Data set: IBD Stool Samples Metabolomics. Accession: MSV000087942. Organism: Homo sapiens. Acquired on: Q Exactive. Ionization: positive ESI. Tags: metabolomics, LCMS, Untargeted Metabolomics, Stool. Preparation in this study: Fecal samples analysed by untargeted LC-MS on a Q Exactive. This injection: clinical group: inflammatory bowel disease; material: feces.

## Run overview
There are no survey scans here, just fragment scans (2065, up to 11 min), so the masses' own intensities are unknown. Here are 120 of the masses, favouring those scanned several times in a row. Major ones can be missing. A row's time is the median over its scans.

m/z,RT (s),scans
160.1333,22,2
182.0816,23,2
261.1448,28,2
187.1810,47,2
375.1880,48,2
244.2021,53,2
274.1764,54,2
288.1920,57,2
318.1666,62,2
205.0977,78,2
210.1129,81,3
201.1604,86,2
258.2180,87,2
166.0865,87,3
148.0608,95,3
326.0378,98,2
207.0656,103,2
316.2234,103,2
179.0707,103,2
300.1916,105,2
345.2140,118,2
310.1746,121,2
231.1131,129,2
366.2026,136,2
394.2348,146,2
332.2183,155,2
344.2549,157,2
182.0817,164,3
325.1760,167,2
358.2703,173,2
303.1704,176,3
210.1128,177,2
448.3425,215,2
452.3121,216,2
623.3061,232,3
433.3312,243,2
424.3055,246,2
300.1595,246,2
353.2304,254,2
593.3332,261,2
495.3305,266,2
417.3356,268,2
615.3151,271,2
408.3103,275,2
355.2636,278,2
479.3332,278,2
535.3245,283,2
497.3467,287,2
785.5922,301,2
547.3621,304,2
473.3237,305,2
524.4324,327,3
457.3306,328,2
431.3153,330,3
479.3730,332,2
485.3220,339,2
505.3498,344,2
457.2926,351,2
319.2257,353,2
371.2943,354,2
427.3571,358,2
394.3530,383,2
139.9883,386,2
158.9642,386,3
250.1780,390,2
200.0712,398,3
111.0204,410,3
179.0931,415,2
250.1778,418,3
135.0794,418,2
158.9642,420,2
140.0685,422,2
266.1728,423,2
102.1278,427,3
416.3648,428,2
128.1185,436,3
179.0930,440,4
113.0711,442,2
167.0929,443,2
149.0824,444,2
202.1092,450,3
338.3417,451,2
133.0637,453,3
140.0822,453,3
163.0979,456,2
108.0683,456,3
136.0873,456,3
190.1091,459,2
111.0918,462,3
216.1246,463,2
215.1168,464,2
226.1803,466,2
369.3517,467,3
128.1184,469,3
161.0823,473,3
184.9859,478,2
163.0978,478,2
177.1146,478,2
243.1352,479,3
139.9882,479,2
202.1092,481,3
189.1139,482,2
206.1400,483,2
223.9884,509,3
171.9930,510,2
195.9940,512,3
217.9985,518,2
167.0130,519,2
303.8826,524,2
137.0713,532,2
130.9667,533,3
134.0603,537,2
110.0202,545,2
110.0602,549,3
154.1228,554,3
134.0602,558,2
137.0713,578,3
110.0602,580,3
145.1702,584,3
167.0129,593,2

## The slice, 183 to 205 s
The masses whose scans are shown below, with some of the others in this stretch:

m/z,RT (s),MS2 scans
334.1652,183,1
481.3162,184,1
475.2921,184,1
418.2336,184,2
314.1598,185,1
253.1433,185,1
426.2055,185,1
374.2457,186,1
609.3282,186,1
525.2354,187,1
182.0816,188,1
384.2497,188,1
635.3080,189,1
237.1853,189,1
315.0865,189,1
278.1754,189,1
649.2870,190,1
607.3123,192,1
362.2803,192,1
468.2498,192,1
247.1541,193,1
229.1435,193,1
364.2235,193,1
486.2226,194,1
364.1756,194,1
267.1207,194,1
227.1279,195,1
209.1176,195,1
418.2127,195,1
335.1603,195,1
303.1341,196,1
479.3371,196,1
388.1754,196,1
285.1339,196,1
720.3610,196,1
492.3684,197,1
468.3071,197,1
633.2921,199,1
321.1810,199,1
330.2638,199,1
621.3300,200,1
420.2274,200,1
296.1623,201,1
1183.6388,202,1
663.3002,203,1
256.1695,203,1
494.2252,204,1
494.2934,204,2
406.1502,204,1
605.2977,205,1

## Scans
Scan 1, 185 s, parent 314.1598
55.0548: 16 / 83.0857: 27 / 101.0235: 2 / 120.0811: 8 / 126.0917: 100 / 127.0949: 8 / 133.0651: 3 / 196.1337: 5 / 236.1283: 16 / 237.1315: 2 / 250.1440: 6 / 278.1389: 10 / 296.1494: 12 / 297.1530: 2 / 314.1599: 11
Composition C15H24NO6+; not identified further. Class: Carboxylic acids and derivatives.
Annotated peaks:
- 314.1599 = C15H24NO6+ (precursor)
- 296.1494 = C15H22NO5+ (loss of H2O)
- 278.1389 = C15H20NO4+ (loss of 2 H2O)
- 250.1440 = C14H20NO3+ (loss of CH2O2 + H2O)
- 236.1283 = C13H18NO3+ (loss of C2H6O3)
- 196.1337 = C11H18NO2+
- 126.0917 = C7H12NO+
- 120.0811 = C8H10N+
- 83.0857 = C6H11+
- 55.0548 = C4H7+

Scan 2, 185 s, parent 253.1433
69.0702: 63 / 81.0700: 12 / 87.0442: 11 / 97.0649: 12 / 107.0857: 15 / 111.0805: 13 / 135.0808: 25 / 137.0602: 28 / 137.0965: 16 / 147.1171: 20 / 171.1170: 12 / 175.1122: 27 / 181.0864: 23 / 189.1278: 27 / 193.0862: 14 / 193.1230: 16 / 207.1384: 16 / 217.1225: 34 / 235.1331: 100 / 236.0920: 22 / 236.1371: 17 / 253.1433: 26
Likely formula C14H20O4 ([M+H]+, ion C14H21O4+).
Annotated peaks:
- 253.1433 = C14H21O4+ (precursor)
- 235.1331 = C14H19O3+ (loss of H2O)
- 217.1225 = C14H17O2+ (loss of 2 H2O)
- 207.1384 = C13H19O2+ (loss of CH2O2)
- 193.1230 = C12H17O2+ (loss of C2H4O2)
- 193.0862 = C11H13O3+ (loss of C3H8O)
- 189.1278 = C13H17O+ (loss of CH2O2 + H2O)
- 181.0864 = C10H13O3+ (loss of C4H8O)
- 175.1122 = C12H15O+ (loss of C2H6O3)
- 171.1170 = C13H15+
- 147.1171 = C11H15+
- 137.0965 = C9H13O+
- 137.0602 = C8H9O2+
- 135.0808 = C9H11O+
- 111.0805 = C7H11O+
- 107.0857 = C8H11+
- 97.0649 = C6H9O+
- 87.0442 = C4H7O2+
- 81.0700 = C6H9+
- 69.0702 = C5H9+

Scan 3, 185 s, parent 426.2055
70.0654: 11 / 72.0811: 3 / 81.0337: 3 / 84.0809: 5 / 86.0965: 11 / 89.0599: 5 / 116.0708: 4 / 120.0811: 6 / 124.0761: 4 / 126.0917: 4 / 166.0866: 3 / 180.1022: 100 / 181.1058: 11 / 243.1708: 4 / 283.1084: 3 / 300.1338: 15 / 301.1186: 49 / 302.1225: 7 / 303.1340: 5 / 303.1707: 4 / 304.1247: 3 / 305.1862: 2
Low-mass fragments fit 120.0811 C8H10N+, 86.0965 C5H12N+, 84.0809 C5H10N+, 70.0654 C4H8N+. Ranked ion formulas (unconfirmed): C20H32N3O5S+ 0.20. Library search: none.

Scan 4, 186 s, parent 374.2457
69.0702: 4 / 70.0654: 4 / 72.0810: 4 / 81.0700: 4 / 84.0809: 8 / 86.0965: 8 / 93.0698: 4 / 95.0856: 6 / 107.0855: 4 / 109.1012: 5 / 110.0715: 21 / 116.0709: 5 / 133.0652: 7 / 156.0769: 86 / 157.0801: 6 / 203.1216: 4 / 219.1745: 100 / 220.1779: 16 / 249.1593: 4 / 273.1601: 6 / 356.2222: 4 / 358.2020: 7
Likely formula C21H31N3O3 ([M+H]+, ion C21H32N3O3+). Class: Carboxylic acids and derivatives.
Chance of each structure for C21H31N3O3 [M+H]+:
- CC(C)(C)c1cc(CNC(Cc2cnc[nH]2)C(=O)O)cc(C(C)(C)C)c1O (in silico) (0.20)
- other (0.80)
Annotated peaks:
- 273.1601 = C16H21N2O2+
- 219.1745 = C15H23O+
- 156.0769 = C6H10N3O2+
- 133.0652 = C9H9O+
- 116.0709 = C5H10NO2+
- 110.0715 = C5H8N3+
- 109.1012 = C8H13+
- 95.0856 = C7H11+
- 86.0965 = C5H12N+
- 84.0809 = C5H10N+
- 81.0700 = C6H9+
- 70.0654 = C4H8N+

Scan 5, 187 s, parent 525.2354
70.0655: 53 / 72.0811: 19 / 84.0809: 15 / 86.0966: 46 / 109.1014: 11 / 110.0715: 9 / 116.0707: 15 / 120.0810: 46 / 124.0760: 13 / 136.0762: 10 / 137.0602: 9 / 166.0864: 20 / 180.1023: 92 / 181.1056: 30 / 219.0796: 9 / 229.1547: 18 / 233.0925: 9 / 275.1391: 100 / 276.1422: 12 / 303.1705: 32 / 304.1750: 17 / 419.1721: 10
Low-mass fragments fit 137.0602 C8H9O2+, 136.0762 C8H10NO+, 124.0760 C7H10NO+, 120.0810 C8H10N+, 116.0707 C5H10NO2+, 110.0715 C5H8N3+, 109.1014 C8H13+, 86.0966 C5H12N+, 84.0809 C5H10N+, 72.0811 C4H10N+, 70.0655 C4H8N+. Commonly read as 120.0810 (phenylalanine immonium), 86.0966 (leucine or isoleucine immonium), 70.0655 (proline immonium), though other structures fit. Ranked ion formulas (unconfirmed): C27H33N4O7+ 0.09. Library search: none.

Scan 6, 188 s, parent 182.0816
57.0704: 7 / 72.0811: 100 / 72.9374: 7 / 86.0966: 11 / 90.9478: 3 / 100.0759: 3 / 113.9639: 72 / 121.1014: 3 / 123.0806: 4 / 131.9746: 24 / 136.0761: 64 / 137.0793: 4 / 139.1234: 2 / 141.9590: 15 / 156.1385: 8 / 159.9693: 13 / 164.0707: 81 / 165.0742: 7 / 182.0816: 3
Composition C9H12NO3+; not identified further.

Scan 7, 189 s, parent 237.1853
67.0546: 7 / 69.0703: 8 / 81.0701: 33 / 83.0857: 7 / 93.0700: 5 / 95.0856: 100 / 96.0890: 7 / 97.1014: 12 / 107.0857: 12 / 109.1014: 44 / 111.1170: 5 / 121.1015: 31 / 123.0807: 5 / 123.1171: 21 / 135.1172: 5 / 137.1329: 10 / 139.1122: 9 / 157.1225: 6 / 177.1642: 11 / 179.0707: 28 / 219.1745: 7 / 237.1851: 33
Likely formula C15H24O2 ([M+H]+, ion C15H25O2+).
Annotated peaks:
- 237.1851 = C15H25O2+ (precursor)
- 219.1745 = C15H23O+ (loss of H2O)
- 177.1642 = C13H21+ (loss of C2H4O2)
- 157.1225 = C9H17O2+ (loss of C6H8)
- 139.1122 = C9H15O+ (loss of C6H10O)
- 137.1329 = C10H17+
- 135.1172 = C10H15+
- 123.1171 = C9H15+
- 123.0807 = C8H11O+
- 121.1015 = C9H13+
- 111.1170 = C8H15+
- 109.1014 = C8H13+
- 107.0857 = C8H11+
- 97.1014 = C7H13+
- 95.0856 = C7H11+
- 93.0700 = C7H9+
- 83.0857 = C6H11+
- 81.0701 = C6H9+
- 69.0703 = C5H9+
- 67.0546 = C5H7+

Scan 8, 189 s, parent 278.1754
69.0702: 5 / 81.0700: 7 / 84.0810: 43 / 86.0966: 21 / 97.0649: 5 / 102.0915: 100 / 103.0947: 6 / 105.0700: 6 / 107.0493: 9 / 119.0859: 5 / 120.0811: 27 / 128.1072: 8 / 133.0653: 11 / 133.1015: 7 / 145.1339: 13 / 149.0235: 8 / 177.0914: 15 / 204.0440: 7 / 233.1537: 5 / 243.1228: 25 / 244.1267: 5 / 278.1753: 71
Likely formula C16H23NO3 ([M+H]+, ion C16H24NO3+).
Chance of each structure for C16H23NO3 [M+H]+:
- O=C(CCCCc1ccc(O)cc1)N1CCC(O)CC1 (in silico) (0.10)
- other (0.90)
Annotated peaks:
- 278.1753 = C16H24NO3+ (precursor)
- 233.1537 = C15H21O2+ (loss of CH3NO)
- 177.0914 = C11H13O2+
- 149.0235 = C8H5O3+
- 133.1015 = C10H13+
- 133.0653 = C9H9O+
- 128.1072 = C7H14NO+
- 120.0811 = C8H10N+
- 119.0859 = C9H11+
- 107.0493 = C7H7O+
- 105.0700 = C8H9+
- 102.0915 = C5H12NO+
- 97.0649 = C6H9O+
- 86.0966 = C5H12N+
- 84.0810 = C5H10N+
- 81.0700 = C6H9+
- 69.0702 = C5H9+

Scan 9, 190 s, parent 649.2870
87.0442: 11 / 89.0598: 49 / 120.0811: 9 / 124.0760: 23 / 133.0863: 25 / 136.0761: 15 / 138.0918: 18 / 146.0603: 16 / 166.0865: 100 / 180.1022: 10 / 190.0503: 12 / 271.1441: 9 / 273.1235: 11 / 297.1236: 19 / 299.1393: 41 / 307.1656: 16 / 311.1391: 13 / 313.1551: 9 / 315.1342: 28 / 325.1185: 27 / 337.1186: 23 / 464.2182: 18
Likely formula C34H40N4O9 ([M+H]+, ion C34H41N4O9+). Class: Tetrapyrroles and derivatives.
Chance of each structure for C34H40N4O9 [M+H]+:
- CC1=C(CCO)C(=O)NC1Cc1[nH]c(C2c3[nH]c(Cc4[nH]c(C=O)c(C)c4CCO)c(C)c3C(=O)C2C(=O)O)c(CCC(=O)O)c1C (in silico) (0.17)
- other (0.83)
Annotated peaks:
- 464.2182 = C26H30N3O5+
- 337.1186 = C19H17N2O4+
- 325.1185 = C18H17N2O4+
- 315.1342 = C17H19N2O4+
- 313.1551 = C18H21N2O3+
- 311.1391 = C18H19N2O3+
- 307.1656 = C16H23N2O4+
- 299.1393 = C17H19N2O3+
- 297.1236 = C17H17N2O3+
- 273.1235 = C15H17N2O3+
- 271.1441 = C16H19N2O2+
- 190.0503 = C10H8NO3+
- 180.1022 = C10H14NO2+
- 166.0865 = C9H12NO2+
- 146.0603 = C9H8NO+
- 138.0918 = C8H12NO+
- 136.0761 = C8H10NO+
- 124.0760 = C7H10NO+
- 120.0811 = C8H10N+
- 87.0442 = C4H7O2+

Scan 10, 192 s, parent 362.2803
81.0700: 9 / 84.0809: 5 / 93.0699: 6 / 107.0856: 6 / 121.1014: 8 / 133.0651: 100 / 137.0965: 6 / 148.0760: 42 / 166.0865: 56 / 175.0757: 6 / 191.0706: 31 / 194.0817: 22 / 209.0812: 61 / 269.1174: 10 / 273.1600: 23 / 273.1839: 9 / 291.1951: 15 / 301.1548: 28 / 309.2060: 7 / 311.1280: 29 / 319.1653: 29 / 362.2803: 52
Low-mass fragments fit 137.0965 C9H13O+, 121.1014 C9H13+, 107.0856 C8H11+, 93.0699 C7H9+, 84.0809 C5H10N+, 81.0700 C6H9+. No confident formula. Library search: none.

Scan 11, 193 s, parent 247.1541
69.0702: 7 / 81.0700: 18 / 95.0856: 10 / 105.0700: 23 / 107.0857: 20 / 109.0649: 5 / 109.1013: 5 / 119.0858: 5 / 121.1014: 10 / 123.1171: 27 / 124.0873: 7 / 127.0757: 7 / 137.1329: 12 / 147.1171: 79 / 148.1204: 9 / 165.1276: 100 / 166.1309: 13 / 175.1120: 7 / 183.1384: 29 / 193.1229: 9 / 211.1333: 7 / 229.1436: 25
Likely formula C12H22O5 ([M+H]+, ion C12H23O5+).
Annotated peaks:
- 229.1436 = C12H21O4+ (loss of H2O)
- 211.1333 = C12H19O3+ (loss of 2 H2O)
- 193.1229 = C12H17O2+ (loss of 3 H2O)
- 183.1384 = C11H19O2+ (loss of CH2O2 + H2O)
- 175.1120 = C12H15O+
- 165.1276 = C11H17O+
- 147.1171 = C11H15+
- 137.1329 = C10H17+
- 127.0757 = C7H11O2+
- 123.1171 = C9H15+
- 121.1014 = C9H13+
- 119.0858 = C9H11+
- 109.1013 = C8H13+
- 109.0649 = C7H9O+
- 107.0857 = C8H11+
- 105.0700 = C8H9+
- 95.0856 = C7H11+
- 81.0700 = C6H9+
- 69.0702 = C5H9+

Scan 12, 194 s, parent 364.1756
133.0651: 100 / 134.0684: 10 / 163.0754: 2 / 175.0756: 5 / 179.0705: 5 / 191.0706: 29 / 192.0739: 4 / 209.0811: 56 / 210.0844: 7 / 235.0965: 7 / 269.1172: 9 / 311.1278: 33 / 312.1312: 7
Likely formula C19H22O6 ([M+NH4]+, ion C19H26NO6+).
Annotated peaks:
- 311.1278 = C19H19O4+ (loss of 2 H2O + NH3)
- 269.1172 = C17H17O3+
- 235.0965 = C13H15O4+
- 209.0811 = C11H13O4+
- 191.0706 = C11H11O3+
- 179.0705 = C10H11O3+
- 175.0756 = C11H11O2+
- 133.0651 = C9H9O+

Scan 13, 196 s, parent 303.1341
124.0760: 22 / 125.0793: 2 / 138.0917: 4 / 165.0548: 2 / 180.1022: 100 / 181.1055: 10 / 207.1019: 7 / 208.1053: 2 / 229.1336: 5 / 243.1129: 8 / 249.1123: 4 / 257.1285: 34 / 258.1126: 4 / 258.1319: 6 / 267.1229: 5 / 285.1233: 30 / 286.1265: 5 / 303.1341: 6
Composition C16H19N2O4+; not identified further.
Annotated peaks:
- 303.1341 = C16H19N2O4+ (precursor)
- 285.1233 = C16H17N2O3+ (loss of H2O)
- 258.1126 = C15H16NO3+ (loss of CH3NO)
- 257.1285 = C15H17N2O2+ (loss of CH2O2)
- 243.1129 = C14H15N2O2+ (loss of C2H4O2)
- 229.1336 = C14H17N2O+ (loss of C2H2O3)
- 207.1019 = C12H15O3+ (loss of C4H4N2O)
- 180.1022 = C10H14NO2+
- 124.0760 = C7H10NO+

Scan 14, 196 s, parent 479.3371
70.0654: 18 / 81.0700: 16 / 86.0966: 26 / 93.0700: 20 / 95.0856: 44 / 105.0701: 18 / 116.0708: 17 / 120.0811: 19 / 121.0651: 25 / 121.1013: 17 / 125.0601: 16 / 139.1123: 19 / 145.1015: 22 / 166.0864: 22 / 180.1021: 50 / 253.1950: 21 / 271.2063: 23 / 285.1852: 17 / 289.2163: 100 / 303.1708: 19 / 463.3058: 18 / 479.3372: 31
Low-mass fragments fit 145.1015 C11H13+, 139.1123 C9H15O+, 125.0601 C7H9O2+, 121.1013 C9H13+, 121.0651 C8H9O+, 120.0811 C8H10N+, 116.0708 C5H10NO2+, 105.0701 C8H9+, 95.0856 C7H11+, 93.0700 C7H9+, 86.0966 C5H12N+, 81.0700 C6H9+, 70.0654 C4H8N+. Commonly read as 120.0811 (phenylalanine immonium), 86.0966 (leucine or isoleucine immonium), 70.0654 (proline immonium), though other structures fit. No confident formula. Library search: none.

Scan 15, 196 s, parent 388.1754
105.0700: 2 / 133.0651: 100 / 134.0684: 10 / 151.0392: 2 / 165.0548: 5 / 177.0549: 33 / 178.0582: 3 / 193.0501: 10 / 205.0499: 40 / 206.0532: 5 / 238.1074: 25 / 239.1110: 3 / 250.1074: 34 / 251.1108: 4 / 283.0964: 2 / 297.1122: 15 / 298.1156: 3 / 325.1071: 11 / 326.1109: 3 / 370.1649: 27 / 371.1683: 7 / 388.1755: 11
Tentative composition C21H26NO6+.
Annotated peaks:
- 388.1755 = C21H26NO6+ (precursor)
- 370.1649 = C21H24NO5+ (loss of H2O)
- 325.1071 = C19H17O5+
- 297.1122 = C18H17O4+ (loss of C3H9NO2)
- 250.1074 = C13H16NO4+
- 238.1074 = C12H16NO4+
- 205.0499 = C11H9O4+
- 193.0501 = C10H9O4+
- 177.0549 = C10H9O3+
- 165.0548 = C9H9O3+
- 133.0651 = C9H9O+

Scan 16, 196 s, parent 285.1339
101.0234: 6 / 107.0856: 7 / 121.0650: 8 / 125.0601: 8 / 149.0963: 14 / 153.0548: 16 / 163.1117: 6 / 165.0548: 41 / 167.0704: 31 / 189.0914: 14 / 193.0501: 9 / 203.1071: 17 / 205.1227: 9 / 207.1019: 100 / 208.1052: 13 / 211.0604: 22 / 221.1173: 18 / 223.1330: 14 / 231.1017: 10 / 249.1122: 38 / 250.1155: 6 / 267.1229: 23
Likely formula C14H20O6 ([M+H]+, ion C14H21O6+).
Chance of each structure for C14H20O6 [M+H]+:
- Cc1c(CCCC(C)O)oc(CCC(=O)O)c1C(=O)O (0.21)
- other (0.79)
Annotated peaks:
- 267.1229 = C14H19O5+ (loss of H2O)
- 249.1122 = C14H17O4+ (loss of 2 H2O)
- 231.1017 = C14H15O3+ (loss of 3 H2O)
- 223.1330 = C13H19O3+ (loss of CH2O3)
- 221.1173 = C13H17O3+ (loss of CH2O2 + H2O)
- 211.0604 = C10H11O5+ (loss of C4H10O)
- 207.1019 = C12H15O3+ (loss of C2H6O3)
- 205.1227 = C13H17O2+ (loss of CH4O4)
- 203.1071 = C13H15O2+
- 189.0914 = C12H13O2+
- 167.0704 = C9H11O3+
- 165.0548 = C9H9O3+
- 163.1117 = C11H15O+
- 153.0548 = C8H9O3+
- 149.0963 = C10H13O+
- 125.0601 = C7H9O2+
- 121.0650 = C8H9O+
- 107.0856 = C8H11+
- 101.0234 = C4H5O3+

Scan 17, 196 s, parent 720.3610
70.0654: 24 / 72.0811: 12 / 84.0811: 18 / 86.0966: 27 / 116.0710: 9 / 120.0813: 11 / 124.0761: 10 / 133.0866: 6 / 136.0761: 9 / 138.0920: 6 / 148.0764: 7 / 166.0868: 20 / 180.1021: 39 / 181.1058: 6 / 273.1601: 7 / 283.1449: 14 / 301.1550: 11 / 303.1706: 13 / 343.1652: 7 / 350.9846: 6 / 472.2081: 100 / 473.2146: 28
Low-mass fragments fit 166.0868 C9H12NO2+, 138.0920 C8H12NO+, 136.0761 C8H10NO+, 133.0866 C6H13O3+, 124.0761 C7H10NO+, 120.0813 C8H10N+, 116.0710 C5H10NO2+, 86.0966 C5H12N+, 84.0811 C5H10N+, 72.0811 C4H10N+, 70.0654 C4H8N+. Commonly read as 86.0966 (leucine or isoleucine immonium), 84.0811 (lysine or pipecolate immonium), 70.0654 (proline immonium), though other structures fit. No confident formula. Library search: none.

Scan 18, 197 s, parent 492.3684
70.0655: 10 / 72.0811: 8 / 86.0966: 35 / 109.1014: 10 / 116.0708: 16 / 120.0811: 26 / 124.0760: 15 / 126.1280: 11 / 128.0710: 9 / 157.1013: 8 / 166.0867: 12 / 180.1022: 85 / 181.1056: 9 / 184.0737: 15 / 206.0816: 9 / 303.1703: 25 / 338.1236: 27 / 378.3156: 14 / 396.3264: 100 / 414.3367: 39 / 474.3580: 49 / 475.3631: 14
Likely formula C29H49NO5 ([M+H]+, ion C29H50NO5+). Class: Steroids and steroid derivatives.
Annotated peaks:
- 474.3580 = C29H48NO4+ (loss of H2O)
- 414.3367 = C27H44NO2+ (loss of C2H6O3)
- 396.3264 = C27H42NO+
- 378.3156 = C27H40N+
- 206.0816 = C11H12NO3+
- 180.1022 = C10H14NO2+
- 166.0867 = C9H12NO2+
- 157.1013 = C12H13+
- 128.0710 = C6H10NO2+
- 126.1280 = C8H16N+
- 124.0760 = C7H10NO+
- 120.0811 = C8H10N+
- 116.0708 = C5H10NO2+
- 109.1014 = C8H13+
- 86.0966 = C5H12N+
- 72.0811 = C4H10N+
- 70.0655 = C4H8N+

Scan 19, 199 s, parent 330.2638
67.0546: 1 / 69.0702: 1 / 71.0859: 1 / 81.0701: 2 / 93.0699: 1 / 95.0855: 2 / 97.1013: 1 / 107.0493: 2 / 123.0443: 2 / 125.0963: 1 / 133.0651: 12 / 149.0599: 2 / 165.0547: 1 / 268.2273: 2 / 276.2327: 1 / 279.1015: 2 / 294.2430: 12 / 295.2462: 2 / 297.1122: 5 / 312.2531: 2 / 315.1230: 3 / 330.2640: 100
Tentative composition C18H36NO4+.
Chance of each structure for C18H35NO4 [M+H]+:
- CC1NC(CCCCCCCCCC(O)CC(=O)O)CCC1O (0.06)
- CC(O)C1CCC(CCCCCCCCCC(O)CC(=O)O)N1 (0.04)
- other (0.90)
Annotated peaks:
- 330.2640 = C18H36NO4+ (precursor)
- 312.2531 = C18H34NO3+ (loss of H2O)
- 294.2430 = C18H32NO2+ (loss of 2 H2O)
- 276.2327 = C18H30NO+ (loss of 3 H2O)
- 268.2273 = C16H30NO2+ (loss of C2H6O2)
- 149.0599 = C9H9O2+
- 133.0651 = C9H9O+
- 125.0963 = C8H13O+
- 123.0443 = C7H7O2+
- 107.0493 = C7H7O+
- 97.1013 = C7H13+
- 95.0855 = C7H11+
- 93.0699 = C7H9+
- 81.0701 = C6H9+
- 71.0859 = C5H11+
- 69.0702 = C5H9+
- 67.0546 = C5H7+

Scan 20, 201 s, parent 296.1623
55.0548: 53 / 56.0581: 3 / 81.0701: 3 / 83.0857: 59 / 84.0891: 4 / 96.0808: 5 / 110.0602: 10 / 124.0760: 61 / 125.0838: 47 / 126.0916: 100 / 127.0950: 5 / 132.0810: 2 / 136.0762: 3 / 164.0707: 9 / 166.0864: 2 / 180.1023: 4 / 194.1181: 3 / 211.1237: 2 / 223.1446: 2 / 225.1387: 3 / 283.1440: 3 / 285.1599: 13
Ranked ion formulas (unconfirmed): C12H27NO5P+ 0.58. If right, neutral C12H26NO5P, [M+H]+. Assuming C12H27NO5P+: fragment formulas: 180.1023 C10H14NO2+, 164.0707 C9H10NO2+, 126.0916 C7H12NO+, 124.0760 C7H10NO+, 110.0602 C6H8NO+, 96.0808 C6H10N+, 83.0857 C6H11+, 55.0548 C4H7+. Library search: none.

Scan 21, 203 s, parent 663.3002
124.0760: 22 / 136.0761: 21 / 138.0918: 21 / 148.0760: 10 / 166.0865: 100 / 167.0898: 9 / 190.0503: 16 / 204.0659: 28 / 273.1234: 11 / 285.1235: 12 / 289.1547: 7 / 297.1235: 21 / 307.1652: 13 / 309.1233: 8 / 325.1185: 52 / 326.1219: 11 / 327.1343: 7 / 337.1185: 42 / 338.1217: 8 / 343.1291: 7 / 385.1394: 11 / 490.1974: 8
Likely formula C35H42N4O9 ([M+H]+, ion C35H43N4O9+).
Chance of each structure for C35H42N4O9 [M+H]+:
- COC(=O)C1C(=O)c2c([nH]c(Cc3[nH]c(C=O)c(C)c3CCO)c2C)C1c1[nH]c(CC2NC(=O)C(CCO)=C2C)c(C)c1CCC(=O)O (in silico) (0.13)
- CC(=O)CCc1c(C2c3[nH]c(Cc4[nH]c(C=O)c(C)c4CCO)c(C)c3C(=O)C2C(=O)O)[nH]c(CC2NC(=O)C(C(O)CO)=C2C)c1C (0.03)
- other (0.84)
Annotated peaks:
- 490.1974 = C27H28N3O6+
- 385.1394 = C20H21N2O6+
- 343.1291 = C18H19N2O5+
- 337.1185 = C19H17N2O4+
- 327.1343 = C18H19N2O4+
- 325.1185 = C18H17N2O4+
- 309.1233 = C18H17N2O3+
- 307.1652 = C16H23N2O4+
- 297.1235 = C17H17N2O3+
- 289.1547 = C16H21N2O3+
- 285.1235 = C16H17N2O3+
- 273.1234 = C15H17N2O3+
- 204.0659 = C11H10NO3+
- 190.0503 = C10H8NO3+
- 166.0865 = C9H12NO2+
- 148.0760 = C9H10NO+
- 138.0918 = C8H12NO+
- 136.0761 = C8H10NO+
- 124.0760 = C7H10NO+

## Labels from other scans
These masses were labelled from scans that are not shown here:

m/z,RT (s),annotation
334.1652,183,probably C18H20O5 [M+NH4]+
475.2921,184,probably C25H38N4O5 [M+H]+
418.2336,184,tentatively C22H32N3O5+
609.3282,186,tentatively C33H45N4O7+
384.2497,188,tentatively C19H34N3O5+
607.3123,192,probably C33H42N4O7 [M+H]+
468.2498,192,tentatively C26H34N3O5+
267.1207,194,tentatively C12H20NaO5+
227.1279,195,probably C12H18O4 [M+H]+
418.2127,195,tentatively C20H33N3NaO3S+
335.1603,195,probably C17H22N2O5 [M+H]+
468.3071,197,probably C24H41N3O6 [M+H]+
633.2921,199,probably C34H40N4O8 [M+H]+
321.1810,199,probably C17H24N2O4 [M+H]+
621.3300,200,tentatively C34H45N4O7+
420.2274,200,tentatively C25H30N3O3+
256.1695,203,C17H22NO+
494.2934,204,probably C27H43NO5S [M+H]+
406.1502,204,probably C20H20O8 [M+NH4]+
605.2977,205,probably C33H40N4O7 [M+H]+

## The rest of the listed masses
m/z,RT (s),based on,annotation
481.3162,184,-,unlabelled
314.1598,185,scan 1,C15H24NO6+
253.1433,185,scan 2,probably C14H20O4 [M+H]+
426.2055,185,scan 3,unlabelled
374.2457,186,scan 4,probably C21H31N3O3 [M+H]+
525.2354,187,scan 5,unlabelled
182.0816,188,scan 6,probably C9H12NO3+
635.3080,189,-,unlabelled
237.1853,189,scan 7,probably C15H24O2 [M+H]+
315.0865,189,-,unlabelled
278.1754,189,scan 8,probably C16H23NO3 [M+H]+
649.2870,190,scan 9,probably C34H40N4O9 [M+H]+
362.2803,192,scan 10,unlabelled
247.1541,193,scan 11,probably C12H22O5 [M+H]+
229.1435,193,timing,probably [M+H-H2O]+ of the molecule that gives 247.1541 (C12H22O5)
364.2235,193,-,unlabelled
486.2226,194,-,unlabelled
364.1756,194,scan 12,probably C19H22O6 [M+NH4]+
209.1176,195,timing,probably [M+H-H2O]+ of the molecule that gives 227.1279 (C12H18O4)
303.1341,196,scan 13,C16H19N2O4+
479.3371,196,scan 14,unlabelled
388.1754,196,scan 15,tentatively C21H26NO6+
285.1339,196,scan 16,probably C14H20O6 [M+H]+
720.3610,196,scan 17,unlabelled
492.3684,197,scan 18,probably C29H49NO5 [M+H]+
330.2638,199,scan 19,tentatively C18H36NO4+
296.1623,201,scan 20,unlabelled
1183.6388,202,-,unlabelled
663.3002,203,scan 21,probably C35H42N4O9 [M+H]+
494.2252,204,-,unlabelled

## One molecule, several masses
- At 193 s, 2 masses probably come from one molecule, C12H22O5: 247.1541 [M+H]+ and 229.1435 [M+H-H2O]+.
- At 195 s, 2 masses probably come from one molecule, C12H18O4: 227.1279 [M+H]+ and 209.1176 [M+H-H2O]+.